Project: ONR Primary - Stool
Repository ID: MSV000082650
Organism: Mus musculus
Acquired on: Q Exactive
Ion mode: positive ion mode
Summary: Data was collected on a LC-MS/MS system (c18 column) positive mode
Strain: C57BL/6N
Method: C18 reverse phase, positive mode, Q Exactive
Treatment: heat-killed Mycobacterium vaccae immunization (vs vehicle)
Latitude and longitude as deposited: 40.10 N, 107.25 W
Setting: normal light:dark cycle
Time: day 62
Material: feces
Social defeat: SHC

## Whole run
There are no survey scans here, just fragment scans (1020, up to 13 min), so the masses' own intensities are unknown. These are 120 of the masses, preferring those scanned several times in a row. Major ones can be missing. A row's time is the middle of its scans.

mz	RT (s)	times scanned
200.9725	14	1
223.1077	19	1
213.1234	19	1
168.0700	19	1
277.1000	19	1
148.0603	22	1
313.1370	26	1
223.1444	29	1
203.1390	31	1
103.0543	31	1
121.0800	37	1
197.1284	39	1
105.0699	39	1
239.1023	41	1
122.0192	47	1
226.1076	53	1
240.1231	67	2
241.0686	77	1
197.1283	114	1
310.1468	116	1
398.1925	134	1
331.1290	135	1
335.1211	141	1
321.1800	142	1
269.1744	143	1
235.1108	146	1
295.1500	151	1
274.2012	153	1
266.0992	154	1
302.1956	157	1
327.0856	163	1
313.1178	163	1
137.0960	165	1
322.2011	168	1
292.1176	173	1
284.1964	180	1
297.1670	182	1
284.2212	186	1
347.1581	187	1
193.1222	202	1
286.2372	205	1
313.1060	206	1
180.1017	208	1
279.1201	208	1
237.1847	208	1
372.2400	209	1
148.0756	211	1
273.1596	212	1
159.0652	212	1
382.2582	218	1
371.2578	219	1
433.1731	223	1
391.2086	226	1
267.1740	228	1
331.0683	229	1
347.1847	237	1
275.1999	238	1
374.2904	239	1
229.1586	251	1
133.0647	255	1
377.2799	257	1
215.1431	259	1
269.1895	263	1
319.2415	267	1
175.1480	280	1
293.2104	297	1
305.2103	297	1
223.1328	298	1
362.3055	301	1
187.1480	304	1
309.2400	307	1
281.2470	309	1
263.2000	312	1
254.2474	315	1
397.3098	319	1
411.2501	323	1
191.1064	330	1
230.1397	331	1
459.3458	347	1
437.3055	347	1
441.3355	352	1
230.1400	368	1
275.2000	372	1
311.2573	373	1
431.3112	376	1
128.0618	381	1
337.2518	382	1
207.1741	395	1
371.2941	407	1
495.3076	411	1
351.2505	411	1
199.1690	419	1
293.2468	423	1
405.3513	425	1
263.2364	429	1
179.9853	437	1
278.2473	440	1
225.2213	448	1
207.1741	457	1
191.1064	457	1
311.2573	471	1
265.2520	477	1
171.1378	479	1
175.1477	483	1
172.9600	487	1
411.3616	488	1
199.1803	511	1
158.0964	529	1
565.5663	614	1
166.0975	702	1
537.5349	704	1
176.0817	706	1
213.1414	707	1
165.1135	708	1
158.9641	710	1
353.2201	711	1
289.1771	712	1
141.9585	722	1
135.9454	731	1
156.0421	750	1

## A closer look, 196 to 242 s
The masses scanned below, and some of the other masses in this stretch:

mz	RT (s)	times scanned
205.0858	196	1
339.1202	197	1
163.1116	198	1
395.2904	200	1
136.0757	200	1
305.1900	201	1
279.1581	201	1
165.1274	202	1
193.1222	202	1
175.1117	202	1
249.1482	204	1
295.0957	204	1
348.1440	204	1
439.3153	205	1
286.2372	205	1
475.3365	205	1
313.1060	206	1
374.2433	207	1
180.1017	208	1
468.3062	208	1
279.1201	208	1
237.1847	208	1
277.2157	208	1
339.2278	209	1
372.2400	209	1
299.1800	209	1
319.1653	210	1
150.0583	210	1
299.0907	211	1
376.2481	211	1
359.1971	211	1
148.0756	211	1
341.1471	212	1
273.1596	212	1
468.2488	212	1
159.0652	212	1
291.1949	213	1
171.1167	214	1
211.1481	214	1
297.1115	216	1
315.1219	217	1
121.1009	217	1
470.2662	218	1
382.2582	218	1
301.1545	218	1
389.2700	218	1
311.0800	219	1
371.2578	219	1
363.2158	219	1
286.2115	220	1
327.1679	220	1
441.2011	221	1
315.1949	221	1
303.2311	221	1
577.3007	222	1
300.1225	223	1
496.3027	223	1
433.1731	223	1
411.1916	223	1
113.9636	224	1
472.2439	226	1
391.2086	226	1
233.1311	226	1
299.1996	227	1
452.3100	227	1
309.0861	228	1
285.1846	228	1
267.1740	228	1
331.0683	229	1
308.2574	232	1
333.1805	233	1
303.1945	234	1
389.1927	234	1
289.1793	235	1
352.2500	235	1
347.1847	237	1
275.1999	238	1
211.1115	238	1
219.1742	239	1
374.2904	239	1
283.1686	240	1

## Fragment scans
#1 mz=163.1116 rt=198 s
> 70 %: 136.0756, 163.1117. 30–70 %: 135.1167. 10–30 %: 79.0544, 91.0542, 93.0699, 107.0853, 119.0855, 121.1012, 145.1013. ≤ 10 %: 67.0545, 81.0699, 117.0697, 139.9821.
Ion formula C11H15O+; adduct and structure open.
Peak assignments: 163.1117: precursor; 145.1013: C11H13+ (loss of H2O); 135.1167: C10H15+ (loss of CO); 121.1012: C9H13+ (loss of C2H2O); 119.0855: C9H11+ (loss of C2H4O); 117.0697: C9H9+ (loss of C2H6O); 107.0853: C8H11+ (loss of C3H4O); 93.0699: C7H9+ (loss of C4H6O); 91.0542: C7H7+ (loss of C4H8O); 81.0699: C6H9+ (loss of C5H6O); 79.0544: C6H7+ (loss of C5H8O); 67.0545: C5H7+ (loss of C6H8O)

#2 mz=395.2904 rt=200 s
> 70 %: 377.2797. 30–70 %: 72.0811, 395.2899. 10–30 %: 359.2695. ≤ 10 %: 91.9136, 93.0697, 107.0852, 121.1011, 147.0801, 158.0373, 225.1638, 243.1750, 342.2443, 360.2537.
Likely formula C22H38N2O4 ([M+H]+, ion C22H39N2O4+).
Peak assignments: 395.2899: precursor; 377.2797: C22H37N2O3+ (loss of H2O); 360.2537: C22H34NO3+ (loss of H2O + NH3); 359.2695: C22H35N2O2+ (loss of 2 H2O); 342.2443: C22H32NO2+ (loss of 2 H2O + NH3); 147.0801: C10H11O+; 121.1011: C9H13+; 107.0852: C8H11+; 93.0697: C7H9+; 72.0811: C4H10N+

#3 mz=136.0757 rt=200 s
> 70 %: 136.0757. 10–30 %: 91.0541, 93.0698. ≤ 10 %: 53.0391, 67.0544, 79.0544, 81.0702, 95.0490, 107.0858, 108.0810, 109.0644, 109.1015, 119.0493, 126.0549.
Ion formula C8H10NO+; adduct and structure open.
Peak assignments: 136.0757: precursor; 119.0493: C8H7O+ (loss of NH3); 109.0644: C7H9O+ (loss of HCN); 108.0810: C7H10N+ (loss of CO); 95.0490: C6H7O+ (loss of C2H3N); 93.0698: C7H9+ (loss of HNCO); 91.0541: C7H7+ (loss of CH3NO); 81.0702: C6H9+ (loss of C2HNO); 79.0544: C6H7+ (loss of C2H3NO); 67.0544: C5H7+ (loss of C3H3NO); 53.0391: C4H5+ (loss of C4H5NO)

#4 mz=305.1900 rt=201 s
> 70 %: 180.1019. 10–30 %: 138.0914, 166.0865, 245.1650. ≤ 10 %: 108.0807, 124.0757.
No annotation.

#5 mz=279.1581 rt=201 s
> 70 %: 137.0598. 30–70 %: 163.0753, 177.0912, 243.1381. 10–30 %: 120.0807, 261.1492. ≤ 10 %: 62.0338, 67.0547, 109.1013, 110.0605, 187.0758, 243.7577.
Neutral losses: 2 H2O to 243.1381. Tentative formulas, best first: C16H23O4+, score 0.89. If right, neutral C16H22O4, [M+H]+. Under C16H23O4+: fragment formulas: 261.1492 C16H21O3+, 243.1381 C16H19O2+, 177.0912 C11H13O2+, 163.0753 C10H11O2+, 137.0598 C8H9O2+, 109.1013 C8H13+, 67.0547 C5H7+.

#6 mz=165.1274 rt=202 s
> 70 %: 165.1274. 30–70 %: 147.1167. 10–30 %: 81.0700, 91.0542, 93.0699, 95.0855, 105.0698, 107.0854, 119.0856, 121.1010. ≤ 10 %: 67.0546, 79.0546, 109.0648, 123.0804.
Ion formula C11H17O+; adduct and structure open. Class: Organooxygen compounds.
Peak assignments: 165.1274: precursor; 147.1167: C11H15+ (loss of H2O); 123.0804: C8H11O+ (loss of C3H6); 121.1010: C9H13+ (loss of C2H4O); 119.0856: C9H11+ (loss of C2H6O); 109.0648: C7H9O+ (loss of C4H8); 107.0854: C8H11+ (loss of C3H6O); 105.0698: C8H9+ (loss of C3H8O); 95.0855: C7H11+ (loss of C4H6O); 93.0699: C7H9+ (loss of C4H8O); 91.0542: C7H7+ (loss of C4H10O); 81.0700: C6H9+ (loss of C5H8O); 79.0546: C6H7+ (loss of C5H10O); 67.0546: C5H7+ (loss of C6H10O)

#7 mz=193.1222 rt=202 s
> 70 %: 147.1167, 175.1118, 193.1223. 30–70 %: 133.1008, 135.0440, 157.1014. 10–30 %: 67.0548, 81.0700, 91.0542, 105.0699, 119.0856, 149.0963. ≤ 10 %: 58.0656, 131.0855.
Ion formula C12H17O2+; adduct and structure open.
Peak assignments: 193.1223: precursor; 175.1118: C12H15O+ (loss of H2O); 157.1014: C12H13+ (loss of 2 H2O); 149.0963: C10H13O+ (loss of C2H4O); 147.1167: C11H15+ (loss of CH2O2); 135.0440: C8H7O2+ (loss of C4H10); 133.1008: C10H13+ (loss of C2H4O2); 131.0855: C10H11+ (loss of C2H6O2); 119.0856: C9H11+ (loss of C3H6O2); 105.0699: C8H9+ (loss of C4H8O2); 91.0542: C7H7+ (loss of C5H10O2); 81.0700: C6H9+ (loss of C6H8O2); 67.0548: C5H7+ (loss of C7H10O2)

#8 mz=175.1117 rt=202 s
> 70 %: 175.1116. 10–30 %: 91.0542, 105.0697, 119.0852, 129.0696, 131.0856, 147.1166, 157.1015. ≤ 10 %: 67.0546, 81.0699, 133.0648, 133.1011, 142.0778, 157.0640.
Ion formula C12H15O+; adduct and structure open.
Peak assignments: 175.1116: precursor; 157.1015: C12H13+ (loss of H2O); 147.1166: C11H15+ (loss of CO); 142.0778: C11H10+•; 133.1011: C10H13+ (loss of C2H2O); 133.0648: C9H9O+ (loss of C3H6); 131.0856: C10H11+ (loss of C2H4O); 129.0696: C10H9+ (loss of C2H6O); 119.0852: C9H11+ (loss of C3H4O); 105.0697: C8H9+ (loss of C4H6O); 91.0542: C7H7+ (loss of C5H8O); 81.0699: C6H9+ (loss of C6H6O); 67.0546: C5H7+ (loss of C7H8O)

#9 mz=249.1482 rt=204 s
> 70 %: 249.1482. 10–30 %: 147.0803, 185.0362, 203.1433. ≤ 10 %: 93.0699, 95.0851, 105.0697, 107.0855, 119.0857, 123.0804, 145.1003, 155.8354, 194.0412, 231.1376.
Likely formula C15H20O3 ([M+H]+, ion C15H21O3+).
Peak assignments: 249.1482: precursor; 231.1376: C15H19O2+ (loss of H2O); 203.1433: C14H19O+ (loss of CH2O2); 147.0803: C10H11O+ (loss of C5H10O2); 145.1003: C11H13+ (loss of C4H8O3); 123.0804: C8H11O+ (loss of C7H10O2); 119.0857: C9H11+ (loss of C6H10O3); 107.0855: C8H11+ (loss of C7H10O3); 105.0697: C8H9+ (loss of C7H12O3); 95.0851: C7H11+ (loss of C8H10O3); 93.0699: C7H9+ (loss of C8H12O3)
Structure candidates for C15H20O3 [M+H]+, most likely first: Quadrone, CC1(C)CC23C4COC(=O)C2CCC1C3CC4=O 0.07; gamma-lactone-2-keto[5.5.5.5]fenestrane, CC1(C)CC2(C)CC(=O)C3OC(=O)C4CCC1C432 0.06; Terrecyclic Acid, C=C1C(=O)CC2C3CCC(C(=O)O)C12CC3(C)C 0.04; none of these 0.83

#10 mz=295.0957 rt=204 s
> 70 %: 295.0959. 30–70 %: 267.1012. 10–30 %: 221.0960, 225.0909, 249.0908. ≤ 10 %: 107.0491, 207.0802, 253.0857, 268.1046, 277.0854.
Ion formula C18H15O4+; adduct and structure open.
Peak assignments: 295.0959: precursor; 277.0854: C18H13O3+ (loss of H2O); 267.1012: C17H15O3+ (loss of CO); 253.0857: C16H13O3+ (loss of C2H2O); 249.0908: C17H13O2+ (loss of CH2O2); 225.0909: C15H13O2+ (loss of C3H2O2); 221.0960: C16H13O+ (loss of C2H2O3); 207.0802: C15H11O+ (loss of C3H4O3); 107.0491: C7H7O+ (loss of C11H8O3)

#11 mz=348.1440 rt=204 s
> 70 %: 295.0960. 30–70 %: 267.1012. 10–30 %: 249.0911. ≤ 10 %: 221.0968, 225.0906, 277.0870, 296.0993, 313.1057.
Ion formula C18H22NO6+; adduct and structure open.
Peak assignments: 295.0960: C18H15O4+ (loss of 2 H2O + NH3); 277.0870: C18H13O3+; 267.1012: C17H15O3+; 249.0911: C17H13O2+; 225.0906: C15H13O2+ (loss of C3H9NO4); 221.0968: C16H13O+

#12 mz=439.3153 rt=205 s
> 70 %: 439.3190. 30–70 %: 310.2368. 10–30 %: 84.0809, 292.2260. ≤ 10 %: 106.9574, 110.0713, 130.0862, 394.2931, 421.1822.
Neutral losses: CH3NO to 394.2931. Low-mass fragments fit 130.0862 C6H12NO2+, 110.0713 C5H8N3+, 84.0809 C5H10N+. Tentative formulas, best first: C24H43N2O5+, score 0.32.

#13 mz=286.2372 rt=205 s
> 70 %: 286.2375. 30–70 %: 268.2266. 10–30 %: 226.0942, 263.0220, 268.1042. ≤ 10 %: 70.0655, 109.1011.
Likely formula C16H31NO3 ([M+H]+, ion C16H32NO3+).
Peak assignments: 286.2375: precursor; 268.2266: C16H30NO2+ (loss of H2O); 109.1011: C8H13+ (loss of C8H19NO3); 70.0655: C4H8N+
Structure candidates for C16H31NO3 [M+H]+, most likely first: CC1NC(CCCCCCCCCC(=O)O)CCC1O (in silico) 0.16; 10-hydroxy-11-piperidin-1-ylundecanoic acid, O=C(O)CCCCCCCCC(O)CN1CCCCC1 0.07; none of these 0.77

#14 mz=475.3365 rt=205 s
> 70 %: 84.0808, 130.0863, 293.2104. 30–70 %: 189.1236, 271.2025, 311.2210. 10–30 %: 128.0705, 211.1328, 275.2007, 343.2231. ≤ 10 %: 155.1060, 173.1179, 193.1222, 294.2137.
Best ion formula, uncertain: C24H47N2O7+.
Peak assignments: 343.2231: C17H31N2O5+ (loss of C7H16O2); 311.2210: C18H31O4+ (loss of C6H16N2O3); 271.2025: C14H27N2O3+; 211.1328: C12H19O3+; 193.1222: C12H17O2+; 189.1236: C8H17N2O3+; 173.1179: C9H17O3+; 155.1060: C9H15O2+; 130.0863: C6H12NO2+; 128.0705: C6H10NO2+; 84.0808: C5H10N+

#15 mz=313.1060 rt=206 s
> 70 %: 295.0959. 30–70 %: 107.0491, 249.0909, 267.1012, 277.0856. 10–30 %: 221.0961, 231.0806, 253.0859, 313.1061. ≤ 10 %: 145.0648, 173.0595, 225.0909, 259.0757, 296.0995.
Likely formula C18H16O5 ([M+H]+, ion C18H17O5+).
Peak assignments: 313.1061: precursor; 295.0959: C18H15O4+ (loss of H2O); 277.0856: C18H13O3+ (loss of 2 H2O); 267.1012: C17H15O3+ (loss of CH2O2); 259.0757: C18H11O2+ (loss of 3 H2O); 253.0859: C16H13O3+ (loss of C2H4O2); 249.0909: C17H13O2+ (loss of CH2O2 + H2O); 231.0806: C17H11O+; 225.0909: C15H13O2+ (loss of C3H4O3); 221.0961: C16H13O+ (loss of C2H4O4); 173.0595: C11H9O2+ (loss of C7H8O3); 145.0648: C10H9O+ (loss of C8H8O4); 107.0491: C7H7O+

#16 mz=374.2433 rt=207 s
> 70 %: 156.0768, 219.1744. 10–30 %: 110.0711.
Likely formula C21H31N3O3 ([M+H]+, ion C21H32N3O3+). Class: Carboxylic acids and derivatives.
Peak assignments: 219.1744: C15H23O+ (loss of C6H9N3O2); 156.0768: C6H10N3O2+; 110.0711: C5H8N3+
Structure candidates for C21H31N3O3 [M+H]+, most likely first: CC(C)(C)c1cc(CNC(Cc2cnc[nH]2)C(=O)O)cc(C(C)(C)C)c1O (in silico) 0.20; none of these 0.80

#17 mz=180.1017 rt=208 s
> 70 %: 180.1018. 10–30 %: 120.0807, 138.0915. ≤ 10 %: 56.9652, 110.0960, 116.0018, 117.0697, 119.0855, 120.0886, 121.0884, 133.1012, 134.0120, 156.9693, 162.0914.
Ion formula C10H14NO2+; adduct and structure open.
Peak assignments: 180.1018: precursor; 162.0914: C10H12NO+ (loss of H2O); 138.0915: C8H12NO+ (loss of C2H2O); 121.0884: C8H11N+•; 120.0807: C8H10N+ (loss of C2H4O2); 119.0855: C9H11+ (loss of CH3NO2); 117.0697: C9H9+ (loss of CH5NO2); 110.0960: C7H12N+ (loss of C3H2O2)

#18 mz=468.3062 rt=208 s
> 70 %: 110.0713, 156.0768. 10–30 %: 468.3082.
Best ion formula, uncertain: C24H42N3O6+. Class: Carboxylic acids and derivatives. A better scan would help confirm this.
Peak assignments: 468.3082: precursor; 156.0768: C6H10N3O2+; 110.0713: C5H8N3+

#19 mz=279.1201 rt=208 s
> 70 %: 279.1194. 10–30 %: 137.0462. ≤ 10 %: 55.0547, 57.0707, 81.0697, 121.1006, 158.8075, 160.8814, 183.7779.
Best ion formula, uncertain: C13H20NaO5+. This ion alone may not settle the call.

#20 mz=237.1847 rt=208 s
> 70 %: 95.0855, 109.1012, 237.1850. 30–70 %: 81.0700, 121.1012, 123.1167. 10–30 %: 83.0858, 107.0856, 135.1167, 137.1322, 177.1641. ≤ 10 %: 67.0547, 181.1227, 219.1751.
Ion formula C15H25O2+; adduct and structure open.
Peak assignments: 237.1850: precursor; 219.1751: C15H23O+ (loss of H2O); 181.1227: C11H17O2+ (loss of C4H8); 177.1641: C13H21+ (loss of C2H4O2); 137.1322: C10H17+ (loss of C5H8O2); 135.1167: C10H15+ (loss of C5H10O2); 123.1167: C9H15+ (loss of C6H10O2); 121.1012: C9H13+ (loss of C6H12O2); 109.1012: C8H13+ (loss of C7H12O2); 107.0856: C8H11+ (loss of C7H14O2); 95.0855: C7H11+ (loss of C8H14O2); 83.0858: C6H11+ (loss of C9H14O2); 81.0700: C6H9+ (loss of C9H16O2); 67.0547: C5H7+ (loss of C10H18O2)

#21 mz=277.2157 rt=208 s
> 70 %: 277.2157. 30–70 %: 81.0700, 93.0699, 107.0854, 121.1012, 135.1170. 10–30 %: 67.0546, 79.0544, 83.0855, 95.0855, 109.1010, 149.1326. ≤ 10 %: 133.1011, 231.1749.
Ion formula C18H29O2+; adduct and structure open.
Peak assignments: 277.2157: precursor; 231.1749: C16H23O+ (loss of C2H6O); 149.1326: C11H17+ (loss of C7H12O2); 135.1170: C10H15+ (loss of C8H14O2); 133.1011: C10H13+ (loss of C8H16O2); 121.1012: C9H13+ (loss of C9H16O2); 109.1010: C8H13+ (loss of C10H16O2); 107.0854: C8H11+ (loss of C10H18O2); 95.0855: C7H11+ (loss of C11H18O2); 93.0699: C7H9+ (loss of C11H20O2); 83.0855: C6H11+ (loss of C12H18O2); 81.0700: C6H9+ (loss of C12H20O2); 79.0544: C6H7+ (loss of C12H22O2); 67.0546: C5H7+

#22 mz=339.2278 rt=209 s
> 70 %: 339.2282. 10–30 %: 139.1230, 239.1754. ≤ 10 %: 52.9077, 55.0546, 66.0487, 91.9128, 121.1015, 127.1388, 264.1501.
Low-mass fragments fit 139.1230 C8H15N2+, 121.1015 C9H13+, 55.0546 C4H7+.

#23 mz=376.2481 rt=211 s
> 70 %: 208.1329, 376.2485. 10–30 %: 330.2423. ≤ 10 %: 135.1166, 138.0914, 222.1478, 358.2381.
Likely formula C22H33NO4 ([M+H]+, ion C22H34NO4+).
Peak assignments: 376.2485: precursor; 358.2381: C22H32NO3+ (loss of H2O); 330.2423: C21H32NO2+ (loss of CH2O2); 208.1329: C12H18NO2+ (loss of C10H16O2); 138.0914: C8H12NO+; 135.1166: C10H15+
Structure candidates for C22H33NO4 [M+H]+, most likely first: CC1(C(=O)O)CCCC2(C)C1CCC1(C)C3=C(CCC12)CN(CCO)C3=O (in silico) 0.12; CC1(C(=O)O)CCCC2(C)C1CCC1(C)C3=C(CCC12)C(=O)N(CCO)C3 (in silico) 0.03; none of these 0.85

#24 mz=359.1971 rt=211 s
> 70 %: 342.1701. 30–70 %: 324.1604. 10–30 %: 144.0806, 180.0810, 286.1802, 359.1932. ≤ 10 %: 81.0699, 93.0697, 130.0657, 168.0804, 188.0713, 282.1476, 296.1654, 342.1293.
Likely formula C20H26N2O4 ([M+H]+, ion C20H27N2O4+).
Peak assignments: 359.1932: precursor; 342.1701: C20H24NO4+ (loss of NH3); 324.1604: C20H22NO3+ (loss of H2O + NH3); 296.1654: C19H22NO2+ (loss of CH5NO2); 286.1802: C18H24NO2+ (loss of C2H3NO2); 188.0713: C11H10NO2+ (loss of C9H17NO2); 180.0810: C13H10N+ (loss of C7H17NO4); 168.0804: C12H10N+ (loss of C8H17NO4); 144.0806: C10H10N+; 130.0657: C9H8N+; 93.0697: C7H9+; 81.0699: C6H9+
Structure candidates for C20H26N2O4 [M+H]+, most likely first: O=C(O)CCCCCCCC1NC(C(=O)O)Cc2c1[nH]c1ccccc21 (in silico) 0.15; none of these 0.85

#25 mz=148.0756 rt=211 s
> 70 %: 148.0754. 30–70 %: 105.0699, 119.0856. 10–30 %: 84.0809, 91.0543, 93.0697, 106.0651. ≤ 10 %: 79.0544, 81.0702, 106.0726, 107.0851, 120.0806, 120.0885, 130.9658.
Ion formula C9H10NO+; adduct and structure open.
Peak assignments: 148.0754: precursor; 120.0806: C8H10N+ (loss of CO); 106.0651: C7H8N+ (loss of C2H2O); 105.0699: C8H9+ (loss of HNCO); 93.0697: C7H9+ (loss of C2HNO); 91.0543: C7H7+ (loss of C2H3NO); 81.0702: C6H9+ (loss of C3HNO); 79.0544: C6H7+ (loss of C3H3NO)

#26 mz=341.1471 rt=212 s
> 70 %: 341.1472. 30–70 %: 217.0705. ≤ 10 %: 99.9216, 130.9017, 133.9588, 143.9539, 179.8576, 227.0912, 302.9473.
Likely formula C17H22N2O4 ([M+Na]+, ion C17H22N2NaO4+).
Peak assignments: 341.1472: precursor; 217.0705: C10H12NNaO3+•

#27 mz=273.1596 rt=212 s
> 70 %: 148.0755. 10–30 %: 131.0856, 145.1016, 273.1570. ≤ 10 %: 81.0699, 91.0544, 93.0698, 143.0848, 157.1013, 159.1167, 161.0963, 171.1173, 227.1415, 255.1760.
Best ion formula, uncertain: C16H21N2O2+. A better scan would help confirm this.
Peak assignments: 273.1570: precursor; 171.1173: C13H15+ (loss of C3H6N2O2); 161.0963: C11H13O+ (loss of C5H8N2O); 159.1167: C12H15+ (loss of C4H6N2O2); 157.1013: C12H13+ (loss of C4H8N2O2); 148.0755: C9H10NO+ (loss of C7H11NO); 145.1016: C11H13+ (loss of C5H8N2O2); 143.0848: C11H11+ (loss of C5H10N2O2); 131.0856: C10H11+ (loss of C6H10N2O2); 93.0698: C7H9+ (loss of C9H12N2O2); 91.0544: C7H7+ (loss of C9H14N2O2); 81.0699: C6H9+ (loss of C10H12N2O2)

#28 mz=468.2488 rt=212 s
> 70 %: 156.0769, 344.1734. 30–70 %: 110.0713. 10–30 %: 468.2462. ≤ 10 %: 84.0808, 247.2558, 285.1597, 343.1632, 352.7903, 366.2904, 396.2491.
Best ion formula, uncertain: C26H34N3O5+. The call may need more than this one scan.
Peak assignments: 468.2462: precursor; 344.1734: C19H24N2O4+•; 285.1597: C17H21N2O2+ (loss of C9H13NO3); 156.0769: C6H10N3O2+; 110.0713: C5H8N3+; 84.0808: C5H10N+

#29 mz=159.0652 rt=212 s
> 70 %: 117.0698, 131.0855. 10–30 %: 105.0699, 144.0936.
Best ion formula, uncertain: C7H11O4+. A better scan would help confirm this.

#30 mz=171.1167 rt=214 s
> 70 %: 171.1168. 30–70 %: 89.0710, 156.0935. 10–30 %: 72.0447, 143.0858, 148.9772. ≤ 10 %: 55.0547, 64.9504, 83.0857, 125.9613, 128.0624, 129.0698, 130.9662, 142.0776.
Ion formula C13H15+; adduct and structure open.
Peak assignments: 171.1168: precursor; 156.0935: C12H12+•; 143.0858: C11H11+ (loss of C2H4); 129.0698: C10H9+ (loss of C3H6); 83.0857: C6H11+ (loss of C7H4); 55.0547: C4H7+ (loss of C9H8)

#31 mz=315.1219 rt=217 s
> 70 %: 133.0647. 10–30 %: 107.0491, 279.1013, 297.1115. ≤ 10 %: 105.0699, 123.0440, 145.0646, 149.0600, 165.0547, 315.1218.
Likely formula C18H18O5 ([M+H]+, ion C18H19O5+). Class: Furanoid lignans.
Peak assignments: 315.1218: precursor; 297.1115: C18H17O4+ (loss of H2O); 279.1013: C18H15O3+ (loss of 2 H2O); 165.0547: C9H9O3+ (loss of C9H10O2); 149.0600: C9H9O2+ (loss of C9H10O3); 145.0646: C10H9O+ (loss of C8H10O4); 133.0647: C9H9O+ (loss of C9H10O4); 123.0440: C7H7O2+ (loss of C11H12O3); 107.0491: C7H7O+; 105.0699: C8H9+
Structure candidates for C18H18O5 [M+H]+, most likely first: 5-Hydroxyenterolactone, O=C1OCC(Cc2cccc(O)c2)C1Cc1cc(O)cc(O)c1 0.26; 4'-Hydroxyenterolactone, O=C1OCC(Cc2ccc(O)c(O)c2)C1Cc1cccc(O)c1 0.10; 4-Hydroxyenterolactone, O=C1OCC(Cc2cccc(O)c2)C1Cc1ccc(O)c(O)c1 0.08; 6'-Hydroxyenterolactone, O=C1OCC(Cc2cc(O)ccc2O)C1Cc1cccc(O)c1 0.04; 6-Hydroxyenterolactone, O=C1OCC(Cc2cccc(O)c2)C1Cc1cc(O)ccc1O 0.04; none of these 0.48

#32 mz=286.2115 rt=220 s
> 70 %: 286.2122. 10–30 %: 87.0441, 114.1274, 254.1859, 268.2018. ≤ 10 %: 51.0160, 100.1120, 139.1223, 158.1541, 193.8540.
Best formula C14H27N3O3 as [M+H]+; not identified further.
Peak assignments: 286.2122: precursor; 268.2018: C14H26N3O2+ (loss of H2O); 254.1859: C13H24N3O2+ (loss of CH4O); 158.1541: C9H20NO+ (loss of C5H8N2O2); 139.1223: C8H15N2+ (loss of C6H13NO3); 114.1274: C7H16N+ (loss of C7H12N2O3); 100.1120: C6H14N+ (loss of C8H14N2O3); 87.0441: C4H7O2+ (loss of C10H21N3O)

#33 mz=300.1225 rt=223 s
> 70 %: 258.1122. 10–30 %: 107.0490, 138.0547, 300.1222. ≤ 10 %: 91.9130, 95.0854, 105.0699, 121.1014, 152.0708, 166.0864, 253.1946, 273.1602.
Likely formula C17H17NO4 ([M+H]+, ion C17H18NO4+).
Peak assignments: 300.1222: precursor; 258.1122: C15H16NO3+ (loss of C2H2O); 166.0864: C9H12NO2+ (loss of C8H6O2); 152.0708: C8H10NO2+ (loss of C9H8O2); 138.0547: C7H8NO2+ (loss of C10H10O2); 121.1014: C9H13+ (loss of C8H5NO4); 107.0490: C7H7O+ (loss of C10H11NO3); 105.0699: C8H9+ (loss of C9H9NO4); 95.0854: C7H11+
Structure candidates for C17H17NO4 [M+H]+, most likely first: CC(=O)N1CC(c2ccc(O)cc2)Cc2c(O)cc(O)cc21 (in silico) 0.06; CC(=O)Nc1cc2c(cc1O)OCC(c1ccc(O)cc1)C2 (in silico) 0.05; none of these 0.89

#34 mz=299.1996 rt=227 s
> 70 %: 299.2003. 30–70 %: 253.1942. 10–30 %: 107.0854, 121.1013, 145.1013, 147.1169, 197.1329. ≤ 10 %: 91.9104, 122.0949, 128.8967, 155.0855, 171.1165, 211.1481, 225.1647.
Ion formula C20H27O2+; adduct and structure open.
Peak assignments: 299.2003: precursor; 253.1942: C19H25+ (loss of CH2O2); 225.1647: C17H21+ (loss of C3H6O2); 211.1481: C16H19+ (loss of C4H8O2); 197.1329: C15H17+ (loss of C5H10O2); 171.1165: C13H15+ (loss of C7H12O2); 155.0855: C12H11+ (loss of C8H16O2); 147.1169: C11H15+ (loss of C9H12O2); 145.1013: C11H13+ (loss of C9H14O2); 121.1013: C9H13+ (loss of C11H14O2); 107.0854: C8H11+ (loss of C12H16O2)

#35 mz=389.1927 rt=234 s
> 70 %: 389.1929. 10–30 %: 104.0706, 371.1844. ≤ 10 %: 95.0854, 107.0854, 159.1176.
Ion formula C20H30NaO6+; adduct and structure open.
Peak assignments: 389.1929: precursor; 371.1844: C20H28NaO5+ (loss of H2O); 159.1176: C12H15+; 107.0854: C8H11+; 95.0854: C7H11+

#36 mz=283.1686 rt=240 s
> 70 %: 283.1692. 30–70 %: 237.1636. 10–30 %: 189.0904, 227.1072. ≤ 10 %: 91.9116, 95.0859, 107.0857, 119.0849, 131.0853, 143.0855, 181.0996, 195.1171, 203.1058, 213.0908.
Ion formula C19H23O2+; adduct and structure open.
Peak assignments: 283.1692: precursor; 237.1636: C18H21+ (loss of CH2O2); 227.1072: C15H15O2+ (loss of C4H8); 213.0908: C14H13O2+ (loss of C5H10); 203.1058: C13H15O2+ (loss of C6H8); 195.1171: C15H15+ (loss of C4H8O2); 189.0904: C12H13O2+ (loss of C7H10); 143.0855: C11H11+ (loss of C8H12O2); 131.0853: C10H11+ (loss of C9H12O2); 119.0849: C9H11+ (loss of C10H12O2); 107.0857: C8H11+ (loss of C11H12O2); 95.0859: C7H11+ (loss of C12H12O2)

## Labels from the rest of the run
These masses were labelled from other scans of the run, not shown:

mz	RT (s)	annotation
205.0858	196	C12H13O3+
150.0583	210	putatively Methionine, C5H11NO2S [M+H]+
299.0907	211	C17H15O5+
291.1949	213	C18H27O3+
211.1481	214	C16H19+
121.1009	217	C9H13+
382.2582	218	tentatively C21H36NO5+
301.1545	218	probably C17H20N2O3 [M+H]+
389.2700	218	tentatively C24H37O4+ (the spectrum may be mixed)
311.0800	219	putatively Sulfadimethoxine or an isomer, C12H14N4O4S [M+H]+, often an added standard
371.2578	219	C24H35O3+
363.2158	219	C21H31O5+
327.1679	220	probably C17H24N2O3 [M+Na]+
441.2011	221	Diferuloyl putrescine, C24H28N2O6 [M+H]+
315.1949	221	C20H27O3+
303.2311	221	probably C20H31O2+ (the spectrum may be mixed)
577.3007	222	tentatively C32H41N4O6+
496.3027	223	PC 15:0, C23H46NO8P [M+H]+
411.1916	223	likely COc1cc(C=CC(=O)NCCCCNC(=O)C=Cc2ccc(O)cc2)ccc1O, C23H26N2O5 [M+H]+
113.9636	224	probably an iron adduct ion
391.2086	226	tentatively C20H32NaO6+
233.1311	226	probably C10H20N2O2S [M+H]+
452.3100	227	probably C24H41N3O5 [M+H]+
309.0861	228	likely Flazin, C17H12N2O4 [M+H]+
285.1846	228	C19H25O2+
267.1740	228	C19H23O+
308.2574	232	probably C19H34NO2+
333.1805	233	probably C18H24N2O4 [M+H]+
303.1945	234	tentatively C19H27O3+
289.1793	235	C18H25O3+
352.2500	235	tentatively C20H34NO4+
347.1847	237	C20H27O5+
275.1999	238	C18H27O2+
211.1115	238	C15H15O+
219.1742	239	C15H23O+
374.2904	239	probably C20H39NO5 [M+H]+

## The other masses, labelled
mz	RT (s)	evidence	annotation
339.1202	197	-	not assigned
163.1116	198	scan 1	C11H15O+
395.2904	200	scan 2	probably C22H38N2O4 [M+H]+
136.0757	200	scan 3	C8H10NO+
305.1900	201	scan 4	not assigned
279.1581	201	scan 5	not assigned
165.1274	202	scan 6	C11H17O+
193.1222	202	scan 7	C12H17O2+
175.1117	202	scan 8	C12H15O+
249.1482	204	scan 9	probably C15H20O3 [M+H]+
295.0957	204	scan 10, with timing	probably [M+H-H2O]+ of the molecule that gives 313.1060 (C18H16O5)
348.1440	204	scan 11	C18H22NO6+
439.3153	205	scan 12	not assigned
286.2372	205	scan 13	probably C16H31NO3 [M+H]+
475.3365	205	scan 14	tentatively C24H47N2O7+
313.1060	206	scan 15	probably C18H16O5 [M+H]+
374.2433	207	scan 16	probably C21H31N3O3 [M+H]+
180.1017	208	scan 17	C10H14NO2+
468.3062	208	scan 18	tentatively C24H42N3O6+
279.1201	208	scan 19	tentatively C13H20NaO5+
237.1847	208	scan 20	C15H25O2+
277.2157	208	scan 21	C18H29O2+
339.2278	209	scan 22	not assigned
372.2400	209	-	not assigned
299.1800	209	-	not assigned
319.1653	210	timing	probably [M+H]+ of the molecule that gives 341.1471 (C17H22N2O4)
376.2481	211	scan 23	probably C22H33NO4 [M+H]+
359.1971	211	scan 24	probably C20H26N2O4 [M+H]+
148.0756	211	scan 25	C9H10NO+
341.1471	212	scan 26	probably C17H22N2O4 [M+Na]+
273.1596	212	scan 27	tentatively C16H21N2O2+
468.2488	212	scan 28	tentatively C26H34N3O5+
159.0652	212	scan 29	tentatively C7H11O4+
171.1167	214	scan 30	C13H15+
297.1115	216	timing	probably [M+H-H2O]+ of the molecule that gives 315.1219 (C18H18O5)
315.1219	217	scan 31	probably C18H18O5 [M+H]+
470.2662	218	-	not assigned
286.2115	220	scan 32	probably C14H27N3O3 [M+H]+
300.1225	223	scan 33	probably C17H17NO4 [M+H]+
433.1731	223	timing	probably [M+Na]+ of the molecule that gives 411.1916 (C23H26N2O5)
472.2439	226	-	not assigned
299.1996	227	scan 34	C20H27O2+
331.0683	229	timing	probably [M+Na]+ of the molecule that gives 309.0861 (likely Flazin)
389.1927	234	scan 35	C20H30NaO6+
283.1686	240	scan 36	C19H23O2+

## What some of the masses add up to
- At 206 s, 2 masses probably come from one molecule, C18H16O5: 313.1060 [M+H]+ and 295.0957 [M+H-H2O]+.
- At 212 s, 2 masses probably come from one molecule, C17H22N2O4: 341.1471 [M+Na]+ and 319.1653 [M+H]+.
- At 217 s, 2 masses probably come from one molecule, C18H18O5: 315.1219 [M+H]+ and 297.1115 [M+H-H2O]+.
- At 223 s, 2 masses probably come from one molecule, likely COc1cc(C=CC(=O)NCCCCNC(=O)C=Cc2ccc(O)cc2)ccc1O (C23H26N2O5): 411.1916 [M+H]+ and 433.1731 [M+Na]+.
- At 228 s, 2 masses probably come from one molecule, likely Flazin (C17H12N2O4): 309.0861 [M+H]+ and 331.0683 [M+Na]+.